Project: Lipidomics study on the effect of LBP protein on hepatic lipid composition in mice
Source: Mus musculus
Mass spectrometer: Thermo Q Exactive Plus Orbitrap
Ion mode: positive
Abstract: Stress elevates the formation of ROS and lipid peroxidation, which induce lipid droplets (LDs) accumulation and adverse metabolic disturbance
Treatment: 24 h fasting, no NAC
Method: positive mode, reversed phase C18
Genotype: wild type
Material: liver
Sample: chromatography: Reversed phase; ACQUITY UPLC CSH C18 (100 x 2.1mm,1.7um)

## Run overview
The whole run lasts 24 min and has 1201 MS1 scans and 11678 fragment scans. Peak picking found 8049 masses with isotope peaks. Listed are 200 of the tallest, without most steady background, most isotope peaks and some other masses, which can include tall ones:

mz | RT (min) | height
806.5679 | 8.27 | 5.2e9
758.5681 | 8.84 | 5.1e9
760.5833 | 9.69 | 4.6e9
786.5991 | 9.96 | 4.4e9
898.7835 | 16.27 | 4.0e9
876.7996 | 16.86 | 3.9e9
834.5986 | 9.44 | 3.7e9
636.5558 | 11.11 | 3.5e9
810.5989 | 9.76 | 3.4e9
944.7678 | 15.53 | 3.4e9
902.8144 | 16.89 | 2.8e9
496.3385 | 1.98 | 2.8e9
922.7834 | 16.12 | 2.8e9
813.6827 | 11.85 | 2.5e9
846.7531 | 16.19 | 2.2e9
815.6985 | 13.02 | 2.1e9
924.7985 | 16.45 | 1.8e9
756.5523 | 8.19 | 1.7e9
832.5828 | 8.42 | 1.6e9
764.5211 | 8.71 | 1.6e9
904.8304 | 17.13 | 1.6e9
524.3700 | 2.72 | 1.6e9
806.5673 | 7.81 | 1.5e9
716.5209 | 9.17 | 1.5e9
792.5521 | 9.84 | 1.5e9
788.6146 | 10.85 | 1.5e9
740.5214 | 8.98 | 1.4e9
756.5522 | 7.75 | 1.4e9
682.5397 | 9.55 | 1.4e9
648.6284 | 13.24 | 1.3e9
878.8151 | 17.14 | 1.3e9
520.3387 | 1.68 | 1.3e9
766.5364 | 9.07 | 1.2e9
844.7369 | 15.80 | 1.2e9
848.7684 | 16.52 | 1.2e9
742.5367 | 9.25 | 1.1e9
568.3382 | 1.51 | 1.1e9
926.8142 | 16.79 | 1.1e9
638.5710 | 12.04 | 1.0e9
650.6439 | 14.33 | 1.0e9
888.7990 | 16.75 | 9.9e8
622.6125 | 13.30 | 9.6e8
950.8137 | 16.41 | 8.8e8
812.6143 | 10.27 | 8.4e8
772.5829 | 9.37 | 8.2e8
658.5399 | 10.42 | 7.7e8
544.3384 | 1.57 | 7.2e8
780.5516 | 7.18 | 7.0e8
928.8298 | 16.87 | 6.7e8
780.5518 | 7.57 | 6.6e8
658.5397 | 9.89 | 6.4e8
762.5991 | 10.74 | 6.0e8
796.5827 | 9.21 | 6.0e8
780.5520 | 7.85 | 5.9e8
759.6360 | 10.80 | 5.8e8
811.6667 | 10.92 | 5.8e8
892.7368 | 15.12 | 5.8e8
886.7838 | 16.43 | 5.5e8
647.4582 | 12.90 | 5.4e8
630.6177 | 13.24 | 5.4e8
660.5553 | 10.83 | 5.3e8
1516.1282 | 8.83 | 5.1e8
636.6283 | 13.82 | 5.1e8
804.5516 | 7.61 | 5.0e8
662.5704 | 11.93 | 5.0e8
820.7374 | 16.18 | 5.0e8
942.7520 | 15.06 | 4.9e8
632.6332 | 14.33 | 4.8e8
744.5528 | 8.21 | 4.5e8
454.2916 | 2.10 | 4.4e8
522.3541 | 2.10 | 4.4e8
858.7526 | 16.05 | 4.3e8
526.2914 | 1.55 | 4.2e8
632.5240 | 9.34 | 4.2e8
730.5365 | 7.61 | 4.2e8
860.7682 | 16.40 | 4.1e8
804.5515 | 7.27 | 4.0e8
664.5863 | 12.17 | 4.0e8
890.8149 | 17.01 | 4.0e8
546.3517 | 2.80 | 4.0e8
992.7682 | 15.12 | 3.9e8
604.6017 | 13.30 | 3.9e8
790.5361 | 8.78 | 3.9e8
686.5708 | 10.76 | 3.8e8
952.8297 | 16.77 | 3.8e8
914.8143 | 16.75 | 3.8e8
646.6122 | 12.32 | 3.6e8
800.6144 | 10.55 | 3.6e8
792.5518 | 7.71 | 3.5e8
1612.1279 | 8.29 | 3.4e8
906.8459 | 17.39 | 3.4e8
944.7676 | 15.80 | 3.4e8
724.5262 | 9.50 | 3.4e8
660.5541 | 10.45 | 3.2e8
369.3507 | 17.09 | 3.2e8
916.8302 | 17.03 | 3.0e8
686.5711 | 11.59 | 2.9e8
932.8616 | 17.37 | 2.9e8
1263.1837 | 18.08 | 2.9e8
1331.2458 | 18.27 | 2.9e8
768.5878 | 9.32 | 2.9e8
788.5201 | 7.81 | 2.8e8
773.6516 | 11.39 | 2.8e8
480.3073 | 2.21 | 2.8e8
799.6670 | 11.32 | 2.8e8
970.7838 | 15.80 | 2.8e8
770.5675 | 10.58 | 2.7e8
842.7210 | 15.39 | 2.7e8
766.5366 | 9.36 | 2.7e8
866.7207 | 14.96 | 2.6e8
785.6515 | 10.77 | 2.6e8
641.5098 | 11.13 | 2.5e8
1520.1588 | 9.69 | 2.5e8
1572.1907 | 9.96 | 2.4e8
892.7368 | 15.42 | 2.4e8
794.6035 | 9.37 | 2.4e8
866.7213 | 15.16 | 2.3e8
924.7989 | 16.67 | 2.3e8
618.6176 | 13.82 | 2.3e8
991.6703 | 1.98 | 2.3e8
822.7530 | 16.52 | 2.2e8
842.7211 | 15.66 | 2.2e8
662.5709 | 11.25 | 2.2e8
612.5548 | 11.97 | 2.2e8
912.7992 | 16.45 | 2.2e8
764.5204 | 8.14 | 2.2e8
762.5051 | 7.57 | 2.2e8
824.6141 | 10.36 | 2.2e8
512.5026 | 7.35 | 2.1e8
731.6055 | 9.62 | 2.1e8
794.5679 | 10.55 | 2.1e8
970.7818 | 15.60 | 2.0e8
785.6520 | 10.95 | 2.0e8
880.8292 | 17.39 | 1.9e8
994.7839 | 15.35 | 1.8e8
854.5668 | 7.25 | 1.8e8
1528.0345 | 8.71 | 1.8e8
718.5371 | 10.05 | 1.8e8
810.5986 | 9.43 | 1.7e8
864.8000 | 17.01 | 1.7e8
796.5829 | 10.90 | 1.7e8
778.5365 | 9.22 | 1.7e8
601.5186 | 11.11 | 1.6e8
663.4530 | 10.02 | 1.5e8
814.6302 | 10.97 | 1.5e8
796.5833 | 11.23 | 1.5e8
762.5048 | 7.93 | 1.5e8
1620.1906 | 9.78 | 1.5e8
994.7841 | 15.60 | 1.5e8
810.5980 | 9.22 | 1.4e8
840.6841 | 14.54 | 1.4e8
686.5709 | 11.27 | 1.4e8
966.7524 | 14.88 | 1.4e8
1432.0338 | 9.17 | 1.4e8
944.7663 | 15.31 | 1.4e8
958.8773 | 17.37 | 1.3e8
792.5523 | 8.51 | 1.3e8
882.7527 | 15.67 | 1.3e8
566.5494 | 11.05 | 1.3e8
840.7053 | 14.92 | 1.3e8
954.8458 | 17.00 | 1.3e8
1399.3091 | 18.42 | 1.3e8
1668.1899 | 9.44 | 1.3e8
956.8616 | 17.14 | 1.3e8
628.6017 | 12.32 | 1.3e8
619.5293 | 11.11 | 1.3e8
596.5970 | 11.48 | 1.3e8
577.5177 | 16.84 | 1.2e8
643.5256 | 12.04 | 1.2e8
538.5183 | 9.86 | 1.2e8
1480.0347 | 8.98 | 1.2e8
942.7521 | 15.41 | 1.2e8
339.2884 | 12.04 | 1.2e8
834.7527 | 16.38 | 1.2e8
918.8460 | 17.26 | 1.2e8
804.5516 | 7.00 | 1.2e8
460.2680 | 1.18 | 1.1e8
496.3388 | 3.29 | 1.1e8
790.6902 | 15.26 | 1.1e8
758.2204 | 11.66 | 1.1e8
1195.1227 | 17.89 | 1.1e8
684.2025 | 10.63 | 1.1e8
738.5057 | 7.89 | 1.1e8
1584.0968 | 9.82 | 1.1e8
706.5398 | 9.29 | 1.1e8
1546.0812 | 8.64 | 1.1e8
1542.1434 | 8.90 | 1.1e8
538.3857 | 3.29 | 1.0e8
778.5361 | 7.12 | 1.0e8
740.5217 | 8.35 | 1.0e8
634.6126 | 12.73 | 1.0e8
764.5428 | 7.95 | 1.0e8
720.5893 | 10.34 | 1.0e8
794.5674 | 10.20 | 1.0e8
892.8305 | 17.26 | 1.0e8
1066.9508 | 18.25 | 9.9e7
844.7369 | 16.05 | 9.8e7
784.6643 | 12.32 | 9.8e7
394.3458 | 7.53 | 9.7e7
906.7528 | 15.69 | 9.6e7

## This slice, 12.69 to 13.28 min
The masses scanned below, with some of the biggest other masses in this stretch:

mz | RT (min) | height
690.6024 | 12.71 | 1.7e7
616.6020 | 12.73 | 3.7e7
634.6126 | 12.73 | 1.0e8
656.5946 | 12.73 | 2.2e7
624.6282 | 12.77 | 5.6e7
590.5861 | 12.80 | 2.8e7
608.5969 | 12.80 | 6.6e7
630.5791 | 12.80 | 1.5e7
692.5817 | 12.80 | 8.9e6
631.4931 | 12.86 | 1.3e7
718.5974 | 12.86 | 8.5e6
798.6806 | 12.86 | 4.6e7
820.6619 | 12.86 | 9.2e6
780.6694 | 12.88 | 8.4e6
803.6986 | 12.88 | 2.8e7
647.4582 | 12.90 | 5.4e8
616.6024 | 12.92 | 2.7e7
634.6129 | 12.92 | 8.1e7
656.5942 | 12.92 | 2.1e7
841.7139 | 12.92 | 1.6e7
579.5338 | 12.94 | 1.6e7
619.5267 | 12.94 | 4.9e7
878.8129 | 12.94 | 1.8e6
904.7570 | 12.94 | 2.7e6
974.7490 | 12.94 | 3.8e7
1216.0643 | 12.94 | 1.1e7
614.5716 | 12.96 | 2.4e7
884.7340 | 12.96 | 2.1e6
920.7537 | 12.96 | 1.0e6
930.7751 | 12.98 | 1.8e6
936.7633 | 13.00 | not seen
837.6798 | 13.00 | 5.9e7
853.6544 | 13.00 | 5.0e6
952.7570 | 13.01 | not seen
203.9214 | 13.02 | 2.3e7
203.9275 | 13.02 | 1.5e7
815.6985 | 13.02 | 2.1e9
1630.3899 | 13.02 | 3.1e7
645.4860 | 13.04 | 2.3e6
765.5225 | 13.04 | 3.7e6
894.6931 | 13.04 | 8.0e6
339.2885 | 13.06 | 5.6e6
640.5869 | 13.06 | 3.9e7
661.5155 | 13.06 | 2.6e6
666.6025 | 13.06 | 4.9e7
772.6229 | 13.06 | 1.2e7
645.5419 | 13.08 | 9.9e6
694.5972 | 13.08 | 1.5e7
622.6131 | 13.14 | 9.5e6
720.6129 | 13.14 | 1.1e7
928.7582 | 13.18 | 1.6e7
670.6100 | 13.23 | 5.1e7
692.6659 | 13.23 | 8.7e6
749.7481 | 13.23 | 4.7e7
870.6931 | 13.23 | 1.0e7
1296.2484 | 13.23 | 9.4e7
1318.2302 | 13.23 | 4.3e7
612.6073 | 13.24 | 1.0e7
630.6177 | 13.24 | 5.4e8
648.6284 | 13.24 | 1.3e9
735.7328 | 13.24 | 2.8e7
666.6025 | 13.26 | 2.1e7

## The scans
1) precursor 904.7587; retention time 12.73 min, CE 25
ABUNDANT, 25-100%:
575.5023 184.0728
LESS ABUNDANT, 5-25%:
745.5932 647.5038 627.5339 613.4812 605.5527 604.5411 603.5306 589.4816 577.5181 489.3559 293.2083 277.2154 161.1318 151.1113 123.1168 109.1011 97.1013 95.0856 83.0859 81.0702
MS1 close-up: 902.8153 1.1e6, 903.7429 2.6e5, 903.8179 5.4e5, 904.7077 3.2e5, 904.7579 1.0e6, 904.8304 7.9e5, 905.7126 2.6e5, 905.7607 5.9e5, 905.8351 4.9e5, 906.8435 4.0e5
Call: Low-mass fragments fit 123.1168 C9H15+, 109.1011 C8H13+, 97.1013 C7H13+, 95.0856 C7H11+, 83.0859 C6H11+, 81.0702 C6H9+. No formula scored well. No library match. The spectrum may be mixed.

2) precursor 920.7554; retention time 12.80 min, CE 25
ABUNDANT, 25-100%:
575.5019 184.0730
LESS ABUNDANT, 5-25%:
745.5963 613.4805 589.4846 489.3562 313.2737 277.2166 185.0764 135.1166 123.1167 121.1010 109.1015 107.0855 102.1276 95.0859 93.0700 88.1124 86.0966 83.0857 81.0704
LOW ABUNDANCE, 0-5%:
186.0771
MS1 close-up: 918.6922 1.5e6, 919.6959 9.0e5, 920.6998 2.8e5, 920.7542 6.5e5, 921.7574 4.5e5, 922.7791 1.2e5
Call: Low-mass fragments fit 135.1166 C10H15+, 123.1167 C9H15+, 121.1010 C9H13+, 109.1015 C8H13+, 107.0855 C8H11+, 102.1276 C6H16N+, 95.0859 C7H11+, 93.0700 C7H9+, 88.1124 C5H14N+, 86.0966 C5H12N+, 83.0857 C6H11+, 81.0704 C6H9+. No formula scored well. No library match.

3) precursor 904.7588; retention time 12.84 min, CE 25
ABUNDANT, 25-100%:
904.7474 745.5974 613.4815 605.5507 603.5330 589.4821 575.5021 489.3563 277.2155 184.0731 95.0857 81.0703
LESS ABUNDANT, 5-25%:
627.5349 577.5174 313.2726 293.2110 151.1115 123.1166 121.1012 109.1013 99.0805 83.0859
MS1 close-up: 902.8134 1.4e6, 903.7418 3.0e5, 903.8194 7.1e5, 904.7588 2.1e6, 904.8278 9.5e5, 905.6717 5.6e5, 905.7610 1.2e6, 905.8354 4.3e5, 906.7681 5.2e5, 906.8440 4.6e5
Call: Low-mass fragments fit 123.1166 C9H15+, 121.1012 C9H13+, 109.1013 C8H13+, 99.0805 C6H11O+, 95.0857 C7H11+, 83.0859 C6H11+, 81.0703 C6H9+. No formula scored well. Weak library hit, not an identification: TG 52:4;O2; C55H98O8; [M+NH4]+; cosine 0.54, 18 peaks.

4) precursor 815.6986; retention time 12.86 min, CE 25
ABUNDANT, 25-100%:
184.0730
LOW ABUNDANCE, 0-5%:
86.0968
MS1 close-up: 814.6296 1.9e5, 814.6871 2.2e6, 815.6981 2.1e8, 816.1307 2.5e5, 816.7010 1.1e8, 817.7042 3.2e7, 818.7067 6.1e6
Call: Lipid SM 42:1;O2 (C47H95N2O6P, [M+H]+); chains and positions are not fixed.
Assigned peaks:
- 86.0968 C5H12N+
- 184.0730 C5H15NO4P+

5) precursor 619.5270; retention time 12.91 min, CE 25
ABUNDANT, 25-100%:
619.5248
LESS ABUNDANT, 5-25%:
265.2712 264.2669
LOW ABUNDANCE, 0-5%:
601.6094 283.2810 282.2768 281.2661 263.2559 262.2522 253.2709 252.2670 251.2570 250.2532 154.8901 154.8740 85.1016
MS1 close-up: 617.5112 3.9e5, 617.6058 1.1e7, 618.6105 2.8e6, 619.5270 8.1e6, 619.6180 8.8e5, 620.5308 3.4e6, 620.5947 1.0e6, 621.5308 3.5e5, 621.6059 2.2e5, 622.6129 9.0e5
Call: Best ion formula, uncertain: C37H72NaO5+. A better scan would help confirm this.

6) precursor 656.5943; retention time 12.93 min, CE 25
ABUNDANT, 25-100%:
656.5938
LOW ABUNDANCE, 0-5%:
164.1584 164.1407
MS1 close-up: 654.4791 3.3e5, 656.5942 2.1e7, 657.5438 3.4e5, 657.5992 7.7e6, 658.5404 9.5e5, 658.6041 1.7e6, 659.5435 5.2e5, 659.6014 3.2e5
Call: Lipid Cer 41:2;O2 (C41H79NO3, [M+Na]+); chains and positions are not fixed. Another ion of the same compound would help confirm this.
Assigned peaks:
- 164.1407 C9H19NNa+
- 656.5938 C41H79NNaO3+ precursor

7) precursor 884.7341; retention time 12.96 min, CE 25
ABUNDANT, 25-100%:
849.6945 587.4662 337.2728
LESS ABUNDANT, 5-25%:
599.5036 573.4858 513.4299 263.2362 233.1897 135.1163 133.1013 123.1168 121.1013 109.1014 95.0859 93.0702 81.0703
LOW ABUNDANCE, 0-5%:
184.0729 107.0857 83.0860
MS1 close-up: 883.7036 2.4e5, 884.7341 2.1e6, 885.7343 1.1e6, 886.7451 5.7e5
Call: Low-mass fragments fit 135.1163 C10H15+, 133.1013 C10H13+, 123.1168 C9H15+, 121.1013 C9H13+, 109.1014 C8H13+, 95.0859 C7H11+, 93.0702 C7H9+, 81.0703 C6H9+. No formula scored well. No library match. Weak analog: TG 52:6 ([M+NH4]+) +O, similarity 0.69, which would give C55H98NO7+.

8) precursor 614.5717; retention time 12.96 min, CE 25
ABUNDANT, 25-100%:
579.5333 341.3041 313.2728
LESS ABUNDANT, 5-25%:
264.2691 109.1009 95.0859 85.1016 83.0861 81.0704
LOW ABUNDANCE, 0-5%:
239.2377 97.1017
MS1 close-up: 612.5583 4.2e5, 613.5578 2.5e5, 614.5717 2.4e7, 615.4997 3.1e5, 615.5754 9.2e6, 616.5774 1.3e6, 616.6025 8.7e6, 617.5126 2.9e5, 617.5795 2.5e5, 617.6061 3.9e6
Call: Elutes with scan 5, and together they fit one molecule, C37H72O5, as [M+Na]+ there and [M+NH4]+ here. [M+NH4]+ of DG 16:0_18:0, C37H72O5 (rule-based lipid annotation). Branching and the place of the chain on the backbone are not determined.
Assigned peaks:
- 81.0704 C6H9+
- 83.0861 C6H11+
- 85.1016 C6H13+
- 95.0859 C7H11+
- 97.1017 C7H13+
- 109.1009 C8H13+
- 239.2377 C16H31O+
- 264.2691 C18H34N+
- 313.2728 C19H37O3+
- 341.3041 C21H41O3+
- 579.5333 C37H71O4+ (loss of H2O + NH3)

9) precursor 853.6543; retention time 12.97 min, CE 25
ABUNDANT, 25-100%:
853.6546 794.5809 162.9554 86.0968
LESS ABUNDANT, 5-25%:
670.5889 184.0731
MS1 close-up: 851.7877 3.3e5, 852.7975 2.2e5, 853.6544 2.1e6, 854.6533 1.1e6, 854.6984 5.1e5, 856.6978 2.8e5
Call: Elutes with scan 4, and the two masses fit one molecule, C47H95N2O6P, as [M+H]+ there and [M+K]+ here. Probably SM 42:1;O2, C47H95N2O6P, as [M+K]+. Another ion of the same compound would help confirm this.
Assigned peaks:
- 86.0968 C5H12N+
- 162.9554 C2H5KO4P+
- 794.5809 C44H86KNO6P+ (loss of C3H9N)
- 853.6546 C47H95KN2O6P+ precursor

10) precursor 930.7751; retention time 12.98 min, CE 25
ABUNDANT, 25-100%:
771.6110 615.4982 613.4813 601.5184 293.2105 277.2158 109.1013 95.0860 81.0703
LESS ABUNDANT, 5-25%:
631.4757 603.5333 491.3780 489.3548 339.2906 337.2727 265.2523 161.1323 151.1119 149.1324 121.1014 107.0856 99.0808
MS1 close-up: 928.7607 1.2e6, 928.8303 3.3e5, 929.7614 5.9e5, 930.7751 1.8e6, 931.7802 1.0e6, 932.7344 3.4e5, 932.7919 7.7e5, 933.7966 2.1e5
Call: Best ion formula, uncertain: C57H104NO8+.
Assigned peaks:
- 81.0703 C6H9+
- 95.0860 C7H11+
- 99.0808 C6H11O+
- 107.0856 C8H11+
- 109.1013 C8H13+
- 121.1014 C9H13+
- 149.1324 C11H17+
- 151.1119 C10H15O+
- 161.1323 C12H17+
- 265.2523 C18H33O+
- 277.2158 C18H29O2+
- 293.2105 C18H29O3+
- 339.2906 C21H39O3+
- 491.3780 C33H49NO2+•
- 601.5184 C39H69O4+
- 603.5333 C39H71O4+
- 613.4813 C39H65O5+
- 615.4982 C39H67O5+

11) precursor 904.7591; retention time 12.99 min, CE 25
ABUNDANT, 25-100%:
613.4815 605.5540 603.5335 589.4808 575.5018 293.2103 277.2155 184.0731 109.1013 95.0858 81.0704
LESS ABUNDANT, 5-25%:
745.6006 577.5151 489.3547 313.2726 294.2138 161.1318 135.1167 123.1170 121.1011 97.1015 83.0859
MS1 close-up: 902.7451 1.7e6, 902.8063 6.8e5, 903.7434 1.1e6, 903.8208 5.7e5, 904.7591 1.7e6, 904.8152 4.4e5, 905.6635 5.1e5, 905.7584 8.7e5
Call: Low-mass fragments fit 135.1167 C10H15+, 123.1170 C9H15+, 121.1011 C9H13+, 109.1013 C8H13+, 97.1015 C7H13+, 95.0858 C7H11+, 83.0859 C6H11+, 81.0704 C6H9+. No formula scored well. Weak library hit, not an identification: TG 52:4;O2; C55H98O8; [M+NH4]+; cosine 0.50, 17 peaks.

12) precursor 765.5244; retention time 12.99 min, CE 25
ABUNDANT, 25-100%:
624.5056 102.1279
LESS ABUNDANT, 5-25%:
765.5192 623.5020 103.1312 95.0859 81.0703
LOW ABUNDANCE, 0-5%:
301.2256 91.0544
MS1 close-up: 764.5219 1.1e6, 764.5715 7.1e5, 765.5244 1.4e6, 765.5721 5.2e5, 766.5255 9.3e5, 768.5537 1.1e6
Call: Lipid PE 38:6 (C43H74NO8P, [M+H]+); chains and positions are not fixed. What was isolated is the M+1 isotope of that ion.

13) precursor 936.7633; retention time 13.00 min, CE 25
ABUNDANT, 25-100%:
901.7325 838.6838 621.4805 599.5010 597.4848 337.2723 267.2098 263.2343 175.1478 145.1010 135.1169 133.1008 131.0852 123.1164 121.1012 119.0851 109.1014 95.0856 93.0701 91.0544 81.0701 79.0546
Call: Best ion formula, uncertain: C59H102NO7+.
Assigned peaks:
- 79.0546 C6H7+
- 81.0701 C6H9+
- 91.0544 C7H7+
- 93.0701 C7H9+
- 95.0856 C7H11+
- 109.1014 C8H13+
- 119.0851 C9H11+
- 121.1012 C9H13+
- 123.1164 C9H15+
- 131.0852 C10H11+
- 133.1008 C10H13+
- 135.1169 C10H15+
- 145.1010 C11H13+
- 175.1478 C13H19+
- 838.6838 C57H90O4+•
- 901.7325 C59H97O6+ (loss of H2O + NH3)

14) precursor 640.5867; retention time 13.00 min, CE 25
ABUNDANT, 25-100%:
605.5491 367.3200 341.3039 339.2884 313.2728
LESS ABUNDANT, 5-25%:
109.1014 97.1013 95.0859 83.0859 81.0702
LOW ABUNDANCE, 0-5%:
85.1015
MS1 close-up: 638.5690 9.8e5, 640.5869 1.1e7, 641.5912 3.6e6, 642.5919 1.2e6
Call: Level 3: DG 36:1 | C39H74O5 | [M+NH4]+. Sum composition; the individual chains are not resolved.
Assigned peaks:
- 81.0702 C6H9+
- 83.0859 C6H11+
- 85.1015 C6H13+
- 95.0859 C7H11+
- 97.1013 C7H13+
- 109.1014 C8H13+
- 313.2728 C19H37O3+
- 367.3200 C23H43O3+
- 605.5491 C39H73O4+ (loss of H2O + NH3)

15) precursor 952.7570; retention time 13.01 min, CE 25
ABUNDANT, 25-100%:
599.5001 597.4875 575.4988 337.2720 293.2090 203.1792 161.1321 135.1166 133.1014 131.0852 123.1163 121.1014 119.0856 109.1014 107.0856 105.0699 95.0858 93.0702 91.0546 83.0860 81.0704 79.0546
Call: Best ion formula, uncertain: C57H103NNaO8+. Another ion of the same compound would help confirm this.
Assigned peaks:
- 79.0546 C6H7+
- 81.0704 C6H9+
- 83.0860 C6H11+
- 91.0546 C7H7+
- 93.0702 C7H9+
- 95.0858 C7H11+
- 105.0699 C8H9+
- 107.0856 C8H11+
- 109.1014 C8H13+
- 119.0856 C9H11+
- 121.1014 C9H13+
- 123.1163 C9H15+
- 131.0852 C10H11+
- 133.1014 C10H13+
- 135.1166 C10H15+
- 161.1321 C12H17+
- 203.1792 C15H23+
- 293.2090 C16H30NaO3+
- 337.2720 C19H38NaO3+
- 599.5001 C37H68NaO4+

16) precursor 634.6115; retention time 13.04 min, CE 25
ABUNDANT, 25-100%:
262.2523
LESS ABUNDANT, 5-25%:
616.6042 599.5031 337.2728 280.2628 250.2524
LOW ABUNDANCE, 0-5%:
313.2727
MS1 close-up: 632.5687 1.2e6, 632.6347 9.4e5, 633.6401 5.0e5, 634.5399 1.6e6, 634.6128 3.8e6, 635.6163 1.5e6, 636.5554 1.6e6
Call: Appears at about the same time as scan 6, and together they fit one molecule, C41H79NO3, as [M+Na]+ there and [M+H]+ here. Tentatively the lipid Cer 41:2;O2 (C41H79NO3, [M+H]+).
Assigned peaks:
- 250.2524 C17H32N+
- 262.2523 C18H32N+
- 280.2628 C18H34NO+
- 337.2728 C21H37O3+
- 616.6042 C41H78NO2+ (loss of H2O)

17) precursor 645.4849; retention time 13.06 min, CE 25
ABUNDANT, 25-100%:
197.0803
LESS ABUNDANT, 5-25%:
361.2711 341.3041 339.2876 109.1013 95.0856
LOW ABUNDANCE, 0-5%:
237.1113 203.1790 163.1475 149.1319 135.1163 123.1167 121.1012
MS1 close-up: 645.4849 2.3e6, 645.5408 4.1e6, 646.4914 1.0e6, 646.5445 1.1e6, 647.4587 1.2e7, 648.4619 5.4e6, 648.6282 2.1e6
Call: Low-mass fragments fit 109.1013 C8H13+, 95.0856 C7H11+. No formula scored well. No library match. The spectrum may be mixed.

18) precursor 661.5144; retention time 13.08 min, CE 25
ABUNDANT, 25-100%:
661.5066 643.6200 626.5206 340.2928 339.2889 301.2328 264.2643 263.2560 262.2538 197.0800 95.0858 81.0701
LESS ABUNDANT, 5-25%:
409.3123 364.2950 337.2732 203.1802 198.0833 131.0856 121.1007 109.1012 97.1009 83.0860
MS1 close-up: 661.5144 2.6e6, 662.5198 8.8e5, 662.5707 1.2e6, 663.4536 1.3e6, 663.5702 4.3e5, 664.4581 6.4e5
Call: Appears at about the same time as scan 14, and together they fit one molecule, C39H74O5, as [M+NH4]+ there and [M+K]+ here. Going by this scan only: Low-mass fragments fit 131.0856 C10H11+, 121.1007 C9H13+, 109.1012 C8H13+, 97.1009 C7H13+, 95.0858 C7H11+, 83.0860 C6H11+, 81.0701 C6H9+. No formula scored well. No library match.

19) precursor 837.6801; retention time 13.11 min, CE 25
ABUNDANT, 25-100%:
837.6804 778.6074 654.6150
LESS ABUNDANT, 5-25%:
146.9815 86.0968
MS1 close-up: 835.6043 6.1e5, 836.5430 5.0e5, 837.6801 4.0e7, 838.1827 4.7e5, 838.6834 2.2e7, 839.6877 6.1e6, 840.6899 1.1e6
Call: This mass peaks at the same time as that of scan 4, and the two masses fit one molecule, C47H95N2O6P, as [M+H]+ there and [M+Na]+ here. Probably SM 42:1;O2, C47H95N2O6P, as [M+Na]+.
Assigned peaks:
- 86.0968 C5H12N+
- 146.9815 C2H5NaO4P+
- 654.6150 C42H81NNaO2+
- 778.6074 C44H86NNaO6P+ (loss of C3H9N)
- 837.6804 C47H95N2NaO6P+ precursor

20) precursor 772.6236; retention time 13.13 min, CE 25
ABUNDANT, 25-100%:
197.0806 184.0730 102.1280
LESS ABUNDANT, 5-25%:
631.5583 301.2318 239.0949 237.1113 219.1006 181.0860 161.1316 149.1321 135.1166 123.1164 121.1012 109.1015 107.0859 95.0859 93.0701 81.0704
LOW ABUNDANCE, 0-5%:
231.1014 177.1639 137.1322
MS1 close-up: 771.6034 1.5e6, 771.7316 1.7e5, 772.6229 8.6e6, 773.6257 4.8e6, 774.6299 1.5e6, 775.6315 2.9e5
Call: Level 3: PC O-36:2 | C44H86NO7P | [M+H]+. Sum composition; the individual chains are not resolved.
Assigned peaks:
- 81.0704 C6H9+
- 93.0701 C7H9+
- 95.0859 C7H11+
- 102.1280 C6H16N+
- 107.0859 C8H11+
- 109.1015 C8H13+
- 121.1012 C9H13+
- 123.1164 C9H15+
- 135.1166 C10H15+
- 137.1322 C10H17+
- 149.1321 C11H17+
- 177.1639 C13H21+
- 181.0860 C10H13O3+
- 184.0730 C5H15NO4P+
- 197.0806 C10H13O4+
- 231.1014 C14H15O3+

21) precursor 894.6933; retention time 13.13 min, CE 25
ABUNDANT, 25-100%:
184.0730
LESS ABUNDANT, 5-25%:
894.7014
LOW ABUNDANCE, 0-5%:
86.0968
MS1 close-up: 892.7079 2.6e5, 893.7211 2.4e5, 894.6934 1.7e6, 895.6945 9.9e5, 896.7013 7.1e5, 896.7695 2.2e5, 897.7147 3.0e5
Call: Likely formula C52H96NO8P ([M+H]+, ion C52H97NO8P+). Class: Glycerophospholipids.
Assigned peaks:
- 86.0968 C5H12N+
- 184.0730 C5H15NO4P+
- 894.7014 C52H97NO8P+ precursor

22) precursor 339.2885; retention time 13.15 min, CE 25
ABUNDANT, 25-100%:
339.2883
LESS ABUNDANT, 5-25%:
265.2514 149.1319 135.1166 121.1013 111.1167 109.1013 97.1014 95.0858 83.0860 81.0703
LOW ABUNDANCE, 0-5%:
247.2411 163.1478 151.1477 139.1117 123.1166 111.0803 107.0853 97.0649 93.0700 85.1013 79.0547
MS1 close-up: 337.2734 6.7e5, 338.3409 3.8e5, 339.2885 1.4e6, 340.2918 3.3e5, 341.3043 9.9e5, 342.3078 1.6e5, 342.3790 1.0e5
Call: Composition C21H39O3+; not identified further. Class: Glycerolipids. May be an in-source fragment.
Assigned peaks:
- 79.0547 C6H7+
- 81.0703 C6H9+
- 83.0860 C6H11+
- 85.1013 C6H13+
- 93.0700 C7H9+
- 95.0858 C7H11+
- 97.0649 C6H9O+
- 97.1014 C7H13+
- 107.0853 C8H11+
- 109.1013 C8H13+
- 111.0803 C7H11O+
- 111.1167 C8H15+
- 121.1013 C9H13+
- 123.1166 C9H15+
- 135.1166 C10H15+
- 139.1117 C9H15O+
- 149.1319 C11H17+
- 151.1477 C11H19+
- 163.1478 C12H19+
- 339.2883 C21H39O3+ precursor

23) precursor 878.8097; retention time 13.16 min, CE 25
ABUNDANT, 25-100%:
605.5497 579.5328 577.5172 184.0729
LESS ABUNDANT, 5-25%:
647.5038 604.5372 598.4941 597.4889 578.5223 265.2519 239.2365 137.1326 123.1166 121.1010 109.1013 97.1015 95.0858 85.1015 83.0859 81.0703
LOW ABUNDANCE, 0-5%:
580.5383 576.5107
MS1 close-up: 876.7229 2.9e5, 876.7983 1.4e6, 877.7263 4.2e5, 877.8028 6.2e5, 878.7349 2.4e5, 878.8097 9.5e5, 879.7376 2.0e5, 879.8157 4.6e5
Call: Low-mass fragments fit 137.1326 C10H17+, 123.1166 C9H15+, 121.1010 C9H13+, 109.1013 C8H13+, 97.1015 C7H13+, 95.0858 C7H11+, 85.1015 C6H13+, 83.0859 C6H11+, 81.0703 C6H9+. No formula scored well. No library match.

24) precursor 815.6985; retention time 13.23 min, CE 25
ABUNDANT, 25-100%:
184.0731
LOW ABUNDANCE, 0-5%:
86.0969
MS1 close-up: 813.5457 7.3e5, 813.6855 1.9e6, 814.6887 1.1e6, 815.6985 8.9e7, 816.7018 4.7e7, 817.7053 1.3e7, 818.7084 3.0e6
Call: Lipid SM 42:1;O2 (C47H95N2O6P, [M+H]+); chains and positions are not fixed.
Assigned peaks:
- 86.0969 C5H12N+
- 184.0731 C5H15NO4P+

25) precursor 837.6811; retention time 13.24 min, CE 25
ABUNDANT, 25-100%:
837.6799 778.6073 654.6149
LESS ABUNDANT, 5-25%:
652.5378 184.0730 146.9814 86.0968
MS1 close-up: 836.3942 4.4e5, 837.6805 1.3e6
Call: This mass peaks at the same time as that of scan 4, and together they fit one molecule, C47H95N2O6P, as [M+H]+ there and [M+Na]+ here. Probably SM 42:1;O2, C47H95N2O6P, as [M+Na]+.
Assigned peaks:
- 86.0968 C5H12N+
- 146.9814 C2H5NaO4P+
- 654.6149 C42H81NNaO2+
- 778.6073 C44H86NNaO6P+ (loss of C3H9N)
- 837.6799 C47H95N2NaO6P+ precursor

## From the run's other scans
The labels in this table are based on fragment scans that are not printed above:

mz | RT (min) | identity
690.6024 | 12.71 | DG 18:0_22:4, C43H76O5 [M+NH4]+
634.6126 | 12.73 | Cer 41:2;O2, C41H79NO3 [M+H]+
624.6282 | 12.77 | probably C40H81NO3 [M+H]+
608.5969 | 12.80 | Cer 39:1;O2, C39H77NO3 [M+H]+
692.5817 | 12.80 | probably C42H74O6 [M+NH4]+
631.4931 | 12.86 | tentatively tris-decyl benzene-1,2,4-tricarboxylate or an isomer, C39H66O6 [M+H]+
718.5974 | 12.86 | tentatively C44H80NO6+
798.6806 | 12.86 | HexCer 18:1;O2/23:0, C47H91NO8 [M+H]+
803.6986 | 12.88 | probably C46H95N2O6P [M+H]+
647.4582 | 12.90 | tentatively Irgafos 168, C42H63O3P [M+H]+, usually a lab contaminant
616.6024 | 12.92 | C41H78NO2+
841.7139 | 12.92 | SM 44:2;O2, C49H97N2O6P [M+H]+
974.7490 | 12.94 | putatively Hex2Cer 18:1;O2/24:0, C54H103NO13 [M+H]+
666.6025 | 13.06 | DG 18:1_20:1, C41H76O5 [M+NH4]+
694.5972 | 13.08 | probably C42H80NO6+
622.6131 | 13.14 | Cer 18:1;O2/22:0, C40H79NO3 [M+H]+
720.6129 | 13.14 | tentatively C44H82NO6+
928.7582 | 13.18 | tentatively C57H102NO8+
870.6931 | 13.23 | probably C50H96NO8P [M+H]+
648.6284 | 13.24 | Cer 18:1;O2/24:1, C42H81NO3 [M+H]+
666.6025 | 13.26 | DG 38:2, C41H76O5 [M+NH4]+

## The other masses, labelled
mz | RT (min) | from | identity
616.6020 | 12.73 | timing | probably [M+H-H2O]+ of the molecule that gives 634.6126 (Cer 41:2;O2)
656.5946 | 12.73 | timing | probably [M+Na]+ of the molecule that gives 634.6126 (Cer 41:2;O2)
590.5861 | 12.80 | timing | probably [M+H-H2O]+ of the molecule that gives 608.5969 (Cer 39:1;O2)
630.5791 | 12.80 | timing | probably [M+Na]+ of the molecule that gives 608.5969 (Cer 39:1;O2)
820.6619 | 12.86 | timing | probably [M+Na]+ of the molecule that gives 798.6806 (HexCer 18:1;O2/23:0)
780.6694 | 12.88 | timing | probably [M+H-H2O]+ of the molecule that gives 798.6806 (HexCer 18:1;O2/23:0)
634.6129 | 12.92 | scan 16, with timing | probably [M+H]+ of the molecule that gives 656.5942 (likely Cer 41:2;O2)
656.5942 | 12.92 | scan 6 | likely Cer 41:2;O2, C41H79NO3 [M+Na]+
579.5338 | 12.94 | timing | probably [M+H-H2O]+ of the molecule that gives 614.5716 (DG 16:0_18:0)
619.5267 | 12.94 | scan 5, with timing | probably [M+Na]+ of the molecule that gives 614.5716 (DG 16:0_18:0)
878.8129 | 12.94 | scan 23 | no label
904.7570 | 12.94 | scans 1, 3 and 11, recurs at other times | no label (perhaps background, or a peak's tail)
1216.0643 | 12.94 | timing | probably [2M+Na]+ of the molecule that gives 614.5716 (DG 16:0_18:0)
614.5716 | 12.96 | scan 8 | DG 16:0_18:0, C37H72O5 [M+NH4]+
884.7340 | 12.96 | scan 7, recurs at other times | no label (perhaps background, or a peak's tail)
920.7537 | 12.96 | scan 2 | no label
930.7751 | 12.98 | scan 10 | tentatively C57H104NO8+
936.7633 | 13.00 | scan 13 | tentatively C59H102NO7+ (not in the survey scan, so doubtful)
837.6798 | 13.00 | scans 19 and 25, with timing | probably [M+Na]+ of the molecule that gives 815.6985 (SM 42:1;O2)
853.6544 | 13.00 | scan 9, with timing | probably [M+K]+ of the molecule that gives 815.6985 (SM 42:1;O2)
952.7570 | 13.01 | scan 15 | tentatively C57H103NNaO8+ (not in the survey scan, so doubtful)
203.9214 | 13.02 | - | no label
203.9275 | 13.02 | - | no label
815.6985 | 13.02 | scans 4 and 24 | SM 42:1;O2, C47H95N2O6P [M+H]+
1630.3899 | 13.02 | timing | probably [2M+H]+ of the molecule that gives 815.6985 (SM 42:1;O2)
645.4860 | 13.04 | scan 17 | no label
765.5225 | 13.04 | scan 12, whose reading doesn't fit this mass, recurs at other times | no label (perhaps background, or a peak's tail)
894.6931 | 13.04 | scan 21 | probably C52H96NO8P [M+H]+
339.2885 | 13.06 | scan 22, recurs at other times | C21H39O3+ (perhaps background, or a peak's tail)
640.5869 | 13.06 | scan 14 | DG 36:1, C39H74O5 [M+NH4]+
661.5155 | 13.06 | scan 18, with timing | probably [M+K]+ of the molecule that gives 640.5869 (DG 36:1)
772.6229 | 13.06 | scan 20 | PC O-36:2, C44H86NO7P [M+H]+
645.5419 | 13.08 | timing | probably [M+Na]+ of the molecule that gives 640.5869 (DG 36:1)
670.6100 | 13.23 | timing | probably [M+Na]+ of the molecule that gives 648.6284 (Cer 18:1;O2/24:1)
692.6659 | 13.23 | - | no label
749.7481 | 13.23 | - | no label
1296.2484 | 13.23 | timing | probably [2M+H]+ of the molecule that gives 648.6284 (Cer 18:1;O2/24:1)
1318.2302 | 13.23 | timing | probably [2M+Na]+ of the molecule that gives 648.6284 (Cer 18:1;O2/24:1)
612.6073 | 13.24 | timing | probably [M+H-2H2O]+ of the molecule that gives 648.6284 (Cer 18:1;O2/24:1)
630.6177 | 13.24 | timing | probably [M+H-H2O]+ of the molecule that gives 648.6284 (Cer 18:1;O2/24:1)
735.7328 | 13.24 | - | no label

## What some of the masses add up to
- At 12.73 min, 3 masses probably come from one molecule, Cer 41:2;O2 (C41H79NO3): 634.6126 [M+H]+, 656.5946 [M+Na]+ and 616.6020 [M+H-H2O]+.
- At 12.80 min, 3 masses probably come from one molecule, Cer 39:1;O2 (C39H77NO3): 608.5969 [M+H]+, 630.5791 [M+Na]+ and 590.5861 [M+H-H2O]+.
- At 12.86 min, 3 masses probably come from one molecule, HexCer 18:1;O2/23:0 (C47H91NO8): 798.6806 [M+H]+, 820.6619 [M+Na]+ and 780.6694 [M+H-H2O]+.
- At 12.92 min, 2 masses probably come from one molecule, likely Cer 41:2;O2 (C41H79NO3): 656.5942 [M+Na]+ and 634.6129 [M+H]+.
- At 12.96 min, 4 masses probably come from one molecule, DG 16:0_18:0 (C37H72O5): 614.5716 [M+NH4]+, 619.5267 [M+Na]+, 579.5338 [M+H-H2O]+ and 1216.0643 [2M+Na]+.
- At 13.02 min, 4 masses probably come from one molecule, SM 42:1;O2 (C47H95N2O6P): 815.6985 [M+H]+, 837.6798 [M+Na]+, 853.6544 [M+K]+ and 1630.3899 [2M+H]+.
- At 13.06 min, 3 masses probably come from one molecule, DG 36:1 (C39H74O5): 640.5869 [M+NH4]+, 645.5419 [M+Na]+ and 661.5155 [M+K]+.
- At 13.24 min, 6 masses probably come from one molecule, Cer 18:1;O2/24:1 (C42H81NO3): 648.6284 [M+H]+, 670.6100 [M+Na]+, 630.6177 [M+H-H2O]+, 612.6073 [M+H-2H2O]+, 1296.2484 [2M+H]+ and 1318.2302 [2M+Na]+.